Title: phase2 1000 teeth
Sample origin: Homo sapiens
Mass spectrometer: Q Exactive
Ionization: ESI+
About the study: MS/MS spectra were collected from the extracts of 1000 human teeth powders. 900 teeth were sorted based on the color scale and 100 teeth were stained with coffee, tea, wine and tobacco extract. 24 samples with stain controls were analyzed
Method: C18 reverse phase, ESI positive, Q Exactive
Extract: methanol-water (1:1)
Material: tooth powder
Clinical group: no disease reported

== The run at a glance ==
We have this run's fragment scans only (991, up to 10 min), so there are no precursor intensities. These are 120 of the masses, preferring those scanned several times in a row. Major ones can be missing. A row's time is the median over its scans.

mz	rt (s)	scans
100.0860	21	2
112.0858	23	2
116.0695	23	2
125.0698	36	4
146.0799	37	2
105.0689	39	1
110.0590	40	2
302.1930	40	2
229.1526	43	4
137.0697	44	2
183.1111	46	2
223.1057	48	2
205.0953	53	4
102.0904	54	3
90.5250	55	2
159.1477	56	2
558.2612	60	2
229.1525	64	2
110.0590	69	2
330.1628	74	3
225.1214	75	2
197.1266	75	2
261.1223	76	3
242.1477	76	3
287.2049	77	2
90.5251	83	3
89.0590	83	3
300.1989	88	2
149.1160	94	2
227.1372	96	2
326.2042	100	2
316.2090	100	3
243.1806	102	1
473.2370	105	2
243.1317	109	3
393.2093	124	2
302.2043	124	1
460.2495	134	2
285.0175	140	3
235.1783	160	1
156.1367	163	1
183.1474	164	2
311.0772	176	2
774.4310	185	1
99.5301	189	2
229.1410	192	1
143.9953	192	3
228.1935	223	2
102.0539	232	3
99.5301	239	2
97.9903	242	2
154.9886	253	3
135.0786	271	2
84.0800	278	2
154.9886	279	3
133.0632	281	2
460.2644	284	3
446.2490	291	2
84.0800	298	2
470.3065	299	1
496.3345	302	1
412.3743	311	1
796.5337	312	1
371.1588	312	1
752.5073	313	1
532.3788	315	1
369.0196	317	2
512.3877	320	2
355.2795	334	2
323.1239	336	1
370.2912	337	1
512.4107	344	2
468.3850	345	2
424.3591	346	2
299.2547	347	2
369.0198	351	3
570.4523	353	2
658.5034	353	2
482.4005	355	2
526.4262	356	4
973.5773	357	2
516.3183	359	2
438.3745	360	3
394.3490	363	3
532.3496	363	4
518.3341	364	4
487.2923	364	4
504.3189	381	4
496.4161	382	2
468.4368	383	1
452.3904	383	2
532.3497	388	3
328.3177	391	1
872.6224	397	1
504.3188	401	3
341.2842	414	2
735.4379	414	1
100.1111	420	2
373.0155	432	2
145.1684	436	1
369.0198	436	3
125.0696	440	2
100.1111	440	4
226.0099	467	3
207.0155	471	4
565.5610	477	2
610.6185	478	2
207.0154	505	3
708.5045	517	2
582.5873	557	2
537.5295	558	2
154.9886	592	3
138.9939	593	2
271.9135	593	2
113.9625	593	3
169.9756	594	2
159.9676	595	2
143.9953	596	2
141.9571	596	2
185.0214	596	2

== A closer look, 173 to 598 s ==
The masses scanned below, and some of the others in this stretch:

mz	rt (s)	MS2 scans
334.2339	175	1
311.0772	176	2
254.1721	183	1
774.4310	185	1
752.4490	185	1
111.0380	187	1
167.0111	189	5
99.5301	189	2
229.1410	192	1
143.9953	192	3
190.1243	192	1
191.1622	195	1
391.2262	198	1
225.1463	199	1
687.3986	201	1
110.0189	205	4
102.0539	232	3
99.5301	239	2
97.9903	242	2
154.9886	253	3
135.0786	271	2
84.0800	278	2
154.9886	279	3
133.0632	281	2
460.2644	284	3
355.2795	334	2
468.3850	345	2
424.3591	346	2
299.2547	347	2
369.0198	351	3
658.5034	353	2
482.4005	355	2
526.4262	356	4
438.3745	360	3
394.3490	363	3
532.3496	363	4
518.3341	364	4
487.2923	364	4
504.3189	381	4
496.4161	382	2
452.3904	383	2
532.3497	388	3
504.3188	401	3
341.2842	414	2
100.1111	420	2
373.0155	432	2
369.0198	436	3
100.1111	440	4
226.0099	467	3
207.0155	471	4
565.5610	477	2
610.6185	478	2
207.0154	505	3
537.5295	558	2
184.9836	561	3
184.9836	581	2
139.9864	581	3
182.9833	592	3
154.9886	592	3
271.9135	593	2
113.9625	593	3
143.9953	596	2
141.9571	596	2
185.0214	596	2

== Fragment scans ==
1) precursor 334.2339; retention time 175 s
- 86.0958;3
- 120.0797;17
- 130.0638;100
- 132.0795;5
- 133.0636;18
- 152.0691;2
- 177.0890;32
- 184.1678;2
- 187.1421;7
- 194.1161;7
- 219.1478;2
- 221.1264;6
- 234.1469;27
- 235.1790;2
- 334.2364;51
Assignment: C20H32NO3+; most likely C20H31NO3 as [M+H]+. No structure assigned. (p = 0.84). Likely class: Benzene and substituted derivatives.
Peaks: 120.0797 C8H10N+; 130.0638 C9H8N+; 132.0795 C9H10N+; 133.0636 C9H9O+; 177.0890 C11H13O2+ (loss of C9H19NO); 194.1161 C11H16NO2+ (loss of C9H16O); 234.1469 C14H20NO2+ (loss of C6H12O); 334.2364 C20H32NO3+ (precursor)

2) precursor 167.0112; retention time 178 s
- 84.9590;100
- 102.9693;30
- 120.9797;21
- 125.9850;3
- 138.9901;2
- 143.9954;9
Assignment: Reads as inorganic or metal-containing ion. (p = 0.80)

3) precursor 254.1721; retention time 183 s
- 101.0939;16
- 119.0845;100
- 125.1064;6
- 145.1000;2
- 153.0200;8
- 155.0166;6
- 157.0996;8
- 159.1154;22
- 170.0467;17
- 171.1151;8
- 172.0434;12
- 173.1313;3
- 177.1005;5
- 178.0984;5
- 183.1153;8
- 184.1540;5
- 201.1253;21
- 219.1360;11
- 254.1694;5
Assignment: C14H24NO3+; most likely C14H20O3 as [M+NH4]+. No structure assigned. (p = 0.76).
Peaks: 119.0845 C9H11+ (loss of C5H13NO3); 157.0996 C12H13+; 159.1154 C12H15+; 171.1151 C13H15+; 183.1153 C14H15+; 201.1253 C14H17O+ (loss of 2 H2O + NH3); 219.1360 C14H19O2+ (loss of H2O + NH3)

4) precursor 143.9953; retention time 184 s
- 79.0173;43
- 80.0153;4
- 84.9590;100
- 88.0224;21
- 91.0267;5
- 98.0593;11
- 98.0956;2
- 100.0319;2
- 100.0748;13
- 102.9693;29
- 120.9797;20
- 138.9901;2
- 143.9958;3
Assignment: Likely calcium adduct ion: CaC3H6NO3+. (p = 0.58)

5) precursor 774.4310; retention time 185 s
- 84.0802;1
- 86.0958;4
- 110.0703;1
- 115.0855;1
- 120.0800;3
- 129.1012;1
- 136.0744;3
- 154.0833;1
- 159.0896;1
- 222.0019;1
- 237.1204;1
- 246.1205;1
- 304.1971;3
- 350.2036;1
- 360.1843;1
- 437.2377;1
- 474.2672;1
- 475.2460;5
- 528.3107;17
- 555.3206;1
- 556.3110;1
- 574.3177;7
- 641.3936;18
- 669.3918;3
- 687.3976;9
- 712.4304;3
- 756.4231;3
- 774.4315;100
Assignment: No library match. No confident formula. Precursor loses H2O to 756.4231. Small ions: 136.0744 C8H10NO+, 120.0800 C8H10N+, 115.0855 C5H11N2O+, 110.0703 C5H8N3+, 86.0958 C5H12N+.

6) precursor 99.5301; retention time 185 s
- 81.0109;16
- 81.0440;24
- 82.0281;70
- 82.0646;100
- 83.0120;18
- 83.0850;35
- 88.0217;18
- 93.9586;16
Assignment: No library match. No confident formula.

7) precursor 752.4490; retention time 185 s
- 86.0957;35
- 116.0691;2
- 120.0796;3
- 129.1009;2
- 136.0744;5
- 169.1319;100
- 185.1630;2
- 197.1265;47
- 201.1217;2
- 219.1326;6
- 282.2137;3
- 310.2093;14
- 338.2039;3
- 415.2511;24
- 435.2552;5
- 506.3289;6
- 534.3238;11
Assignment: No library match. No confident formula. Small ions: 136.0744 C8H10NO+, 86.0957 C5H12N+.

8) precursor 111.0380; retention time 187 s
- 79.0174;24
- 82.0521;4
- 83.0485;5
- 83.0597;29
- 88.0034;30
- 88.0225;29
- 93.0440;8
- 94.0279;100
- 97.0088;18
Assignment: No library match. No confident formula.

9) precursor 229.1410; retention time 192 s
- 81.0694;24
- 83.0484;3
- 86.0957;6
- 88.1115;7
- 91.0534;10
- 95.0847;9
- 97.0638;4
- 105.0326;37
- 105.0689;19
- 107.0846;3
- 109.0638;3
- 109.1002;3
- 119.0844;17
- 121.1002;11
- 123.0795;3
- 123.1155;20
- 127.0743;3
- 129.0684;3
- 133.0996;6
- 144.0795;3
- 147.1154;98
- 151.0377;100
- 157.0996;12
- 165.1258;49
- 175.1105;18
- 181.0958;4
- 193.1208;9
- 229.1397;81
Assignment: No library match. No confident formula. Precursor loses 3 H2O to 175.1105, CH2O2 + H2O to 165.1258. Small ions: 123.1155 C9H15+, 121.1002 C9H13+, 95.0847 C7H11+, 88.1115 C5H14N+, 86.0957 C5H12N+, 81.0694 C6H9+.

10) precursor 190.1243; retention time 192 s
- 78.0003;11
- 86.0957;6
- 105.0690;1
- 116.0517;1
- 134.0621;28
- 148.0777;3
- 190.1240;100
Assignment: C9H20NOS+; most likely C9H19NOS as [M+H]+. No structure assigned. (p = 0.87).
Peaks: 78.0003 CH4NOS+ (loss of C8H16); 86.0957 C5H12N+ (loss of C4H8OS); 134.0621 C5H12NOS+ (loss of C4H8); 148.0777 C6H14NOS+ (loss of C3H6); 190.1240 C9H20NOS+ (precursor)

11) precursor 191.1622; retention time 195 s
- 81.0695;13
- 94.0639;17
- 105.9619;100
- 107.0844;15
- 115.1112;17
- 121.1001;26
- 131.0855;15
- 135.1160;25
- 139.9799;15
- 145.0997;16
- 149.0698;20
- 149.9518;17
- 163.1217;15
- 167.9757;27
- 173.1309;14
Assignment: Best ion formula, uncertain: C10H23O3+. The call may need more than this one scan.

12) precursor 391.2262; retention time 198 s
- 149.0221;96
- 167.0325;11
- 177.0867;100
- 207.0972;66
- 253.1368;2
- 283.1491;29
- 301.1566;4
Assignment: [M+H]+ of C15H30N6O6, probably Hexa(methoxymethyl)melamine, COCN(COC)c1nc(N(COC)COC)nc(N(COC)COC)n1. (p = 0.79). Likely class: Organonitrogen compounds.
Peaks: 149.0221 C8H5O3+; 167.0325 C8H7O4+; 177.0867 C7H9N6+; 207.0972 C8H11N6O+; 283.1491 C13H21N3O4+•
Chance of each structure for C15H30N6O6 [M+H]+: 0.79 Hexa(methoxymethyl)melamine, COCN(COC)c1nc(N(COC)COC)nc(N(COC)COC)n1; 0.21 something else

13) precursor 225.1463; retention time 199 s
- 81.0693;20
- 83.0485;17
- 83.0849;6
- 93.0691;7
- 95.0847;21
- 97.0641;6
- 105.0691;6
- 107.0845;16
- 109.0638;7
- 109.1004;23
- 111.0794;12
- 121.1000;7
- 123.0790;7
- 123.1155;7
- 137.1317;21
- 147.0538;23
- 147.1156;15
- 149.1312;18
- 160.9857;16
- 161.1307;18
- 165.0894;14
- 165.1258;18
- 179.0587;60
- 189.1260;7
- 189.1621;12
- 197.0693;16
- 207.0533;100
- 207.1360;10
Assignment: C13H21O3+; most likely C13H20O3 as [M+H]+. No structure assigned.

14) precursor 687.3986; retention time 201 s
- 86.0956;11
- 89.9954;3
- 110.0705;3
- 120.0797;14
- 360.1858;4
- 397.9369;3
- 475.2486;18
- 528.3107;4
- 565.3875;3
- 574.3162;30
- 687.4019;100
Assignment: C33H56N6NaO8+; most likely C33H56N6O8 as [M+Na]+. No structure assigned. A better scan would help confirm this. (p = 0.88).
Peaks: 86.0956 C5H12N+; 110.0705 C5H8N3+; 120.0797 C8H10N+; 528.3107 C26H43N5NaO5+ (loss of C7H13NO3); 687.4019 C33H56N6NaO8+ (precursor)

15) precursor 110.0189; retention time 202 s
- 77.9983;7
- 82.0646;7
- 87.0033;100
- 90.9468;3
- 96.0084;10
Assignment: Reads as inorganic or metal-containing ion. A better scan would help confirm this. (p = 0.90)

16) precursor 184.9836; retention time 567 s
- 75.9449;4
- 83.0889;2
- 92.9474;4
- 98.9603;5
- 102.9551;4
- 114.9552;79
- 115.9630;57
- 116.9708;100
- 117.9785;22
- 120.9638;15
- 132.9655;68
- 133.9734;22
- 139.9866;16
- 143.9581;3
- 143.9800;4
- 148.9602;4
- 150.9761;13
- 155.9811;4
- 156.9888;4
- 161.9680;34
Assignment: Reads as inorganic or metal-containing ion. (p = 0.80)

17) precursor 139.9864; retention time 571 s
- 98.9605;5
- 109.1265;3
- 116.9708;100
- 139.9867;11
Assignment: Reads as inorganic or metal-containing ion. A better scan would help confirm this. (p = 0.78)

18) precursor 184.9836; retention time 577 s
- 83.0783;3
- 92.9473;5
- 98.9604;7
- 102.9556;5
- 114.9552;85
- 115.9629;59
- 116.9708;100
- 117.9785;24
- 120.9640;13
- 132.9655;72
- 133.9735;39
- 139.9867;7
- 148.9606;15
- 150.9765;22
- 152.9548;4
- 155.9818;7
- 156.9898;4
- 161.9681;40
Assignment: Reads as inorganic or metal-containing ion. (p = 0.80)

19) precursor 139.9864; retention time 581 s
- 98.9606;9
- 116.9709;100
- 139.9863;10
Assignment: Reads as inorganic or metal-containing ion. A better scan would help confirm this. (p = 0.78)

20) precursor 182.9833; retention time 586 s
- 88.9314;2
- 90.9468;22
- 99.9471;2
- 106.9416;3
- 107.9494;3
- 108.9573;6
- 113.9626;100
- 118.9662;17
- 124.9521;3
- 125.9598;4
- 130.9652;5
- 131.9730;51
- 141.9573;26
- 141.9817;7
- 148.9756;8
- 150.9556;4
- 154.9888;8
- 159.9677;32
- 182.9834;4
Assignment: Likely iron adduct ion: FeC5H7N2O2+. (p = 0.91)

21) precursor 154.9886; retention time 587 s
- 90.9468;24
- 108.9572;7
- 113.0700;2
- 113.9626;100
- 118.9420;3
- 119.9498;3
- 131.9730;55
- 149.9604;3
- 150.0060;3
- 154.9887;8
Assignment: Reads as inorganic or metal-containing ion. (p = 0.80)

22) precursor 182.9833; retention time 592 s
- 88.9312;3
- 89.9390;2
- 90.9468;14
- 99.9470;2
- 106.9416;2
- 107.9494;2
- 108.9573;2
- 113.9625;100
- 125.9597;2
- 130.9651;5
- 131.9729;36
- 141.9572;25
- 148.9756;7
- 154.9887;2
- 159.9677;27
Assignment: Reads as inorganic or metal-containing ion. (p = 0.80)

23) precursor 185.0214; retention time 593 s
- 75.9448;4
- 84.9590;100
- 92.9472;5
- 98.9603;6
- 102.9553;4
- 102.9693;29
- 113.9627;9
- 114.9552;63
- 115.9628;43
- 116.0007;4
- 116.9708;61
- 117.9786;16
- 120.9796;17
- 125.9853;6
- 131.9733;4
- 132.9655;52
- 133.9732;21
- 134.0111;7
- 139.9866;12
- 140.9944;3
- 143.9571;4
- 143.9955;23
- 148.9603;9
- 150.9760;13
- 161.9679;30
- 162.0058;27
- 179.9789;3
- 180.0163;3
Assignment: Reads as inorganic or metal-containing ion. (p = 0.80)

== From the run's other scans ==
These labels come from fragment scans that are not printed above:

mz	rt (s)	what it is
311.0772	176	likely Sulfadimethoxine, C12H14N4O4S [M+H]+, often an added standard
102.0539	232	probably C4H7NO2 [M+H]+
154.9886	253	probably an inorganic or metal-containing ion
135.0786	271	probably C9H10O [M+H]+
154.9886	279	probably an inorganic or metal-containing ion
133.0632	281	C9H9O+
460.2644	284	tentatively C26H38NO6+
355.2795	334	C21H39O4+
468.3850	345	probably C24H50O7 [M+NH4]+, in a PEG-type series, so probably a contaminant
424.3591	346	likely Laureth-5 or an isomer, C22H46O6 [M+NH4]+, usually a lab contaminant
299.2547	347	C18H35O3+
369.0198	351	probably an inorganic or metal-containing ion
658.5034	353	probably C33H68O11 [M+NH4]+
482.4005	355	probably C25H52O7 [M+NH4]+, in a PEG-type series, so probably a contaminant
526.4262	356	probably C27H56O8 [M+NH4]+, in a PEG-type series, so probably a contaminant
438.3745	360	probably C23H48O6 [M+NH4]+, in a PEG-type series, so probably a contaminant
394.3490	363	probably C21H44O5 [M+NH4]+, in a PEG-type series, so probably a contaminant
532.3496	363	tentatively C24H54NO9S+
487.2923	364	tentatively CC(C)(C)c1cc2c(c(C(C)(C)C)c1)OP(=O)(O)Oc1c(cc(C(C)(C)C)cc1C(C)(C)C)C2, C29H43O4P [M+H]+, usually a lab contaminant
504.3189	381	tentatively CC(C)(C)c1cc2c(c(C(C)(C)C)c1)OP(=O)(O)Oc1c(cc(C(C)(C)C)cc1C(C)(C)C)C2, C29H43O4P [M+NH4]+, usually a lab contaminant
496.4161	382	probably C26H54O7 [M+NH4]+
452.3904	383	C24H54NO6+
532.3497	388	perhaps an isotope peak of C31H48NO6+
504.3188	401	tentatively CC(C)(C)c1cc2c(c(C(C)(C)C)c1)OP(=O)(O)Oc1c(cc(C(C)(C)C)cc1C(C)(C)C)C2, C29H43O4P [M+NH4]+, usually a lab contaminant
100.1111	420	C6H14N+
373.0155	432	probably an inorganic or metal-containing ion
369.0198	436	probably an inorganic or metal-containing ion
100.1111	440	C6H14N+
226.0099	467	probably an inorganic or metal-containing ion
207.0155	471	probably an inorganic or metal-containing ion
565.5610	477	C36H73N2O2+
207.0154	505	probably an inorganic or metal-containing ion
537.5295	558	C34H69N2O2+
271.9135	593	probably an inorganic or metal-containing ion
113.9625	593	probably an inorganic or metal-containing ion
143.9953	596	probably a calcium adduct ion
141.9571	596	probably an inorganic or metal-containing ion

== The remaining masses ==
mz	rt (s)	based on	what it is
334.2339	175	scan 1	probably C20H31NO3 [M+H]+
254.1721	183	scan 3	probably C14H20O3 [M+NH4]+
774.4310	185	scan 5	unassigned
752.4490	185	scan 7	unassigned
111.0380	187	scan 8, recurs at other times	unassigned (perhaps background, or a peak's tail)
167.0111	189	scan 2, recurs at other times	probably an inorganic or metal-containing ion (perhaps background, or a peak's tail)
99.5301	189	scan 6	unassigned
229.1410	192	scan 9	unassigned
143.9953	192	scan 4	probably a calcium adduct ion
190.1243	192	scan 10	probably C9H19NOS [M+H]+
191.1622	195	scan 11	tentatively C10H23O3+
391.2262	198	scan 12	likely Hexa(methoxymethyl)melamine, C15H30N6O6 [M+H]+, usually a lab contaminant
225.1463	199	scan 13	probably C13H20O3 [M+H]+
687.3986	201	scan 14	probably C33H56N6O8 [M+Na]+
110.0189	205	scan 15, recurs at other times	probably an inorganic or metal-containing ion (perhaps background, or a peak's tail)
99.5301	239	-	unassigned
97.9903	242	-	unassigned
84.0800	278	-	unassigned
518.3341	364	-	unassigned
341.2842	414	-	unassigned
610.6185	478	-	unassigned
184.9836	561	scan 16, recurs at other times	probably an inorganic or metal-containing ion (perhaps background, or a peak's tail)
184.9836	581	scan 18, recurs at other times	probably an inorganic or metal-containing ion (perhaps background, or a peak's tail)
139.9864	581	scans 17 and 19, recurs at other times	probably an inorganic or metal-containing ion (perhaps background, or a peak's tail)
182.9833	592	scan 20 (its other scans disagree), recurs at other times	probably an iron adduct ion (perhaps background, or a peak's tail)
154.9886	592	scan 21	probably an inorganic or metal-containing ion
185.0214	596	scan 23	probably an inorganic or metal-containing ion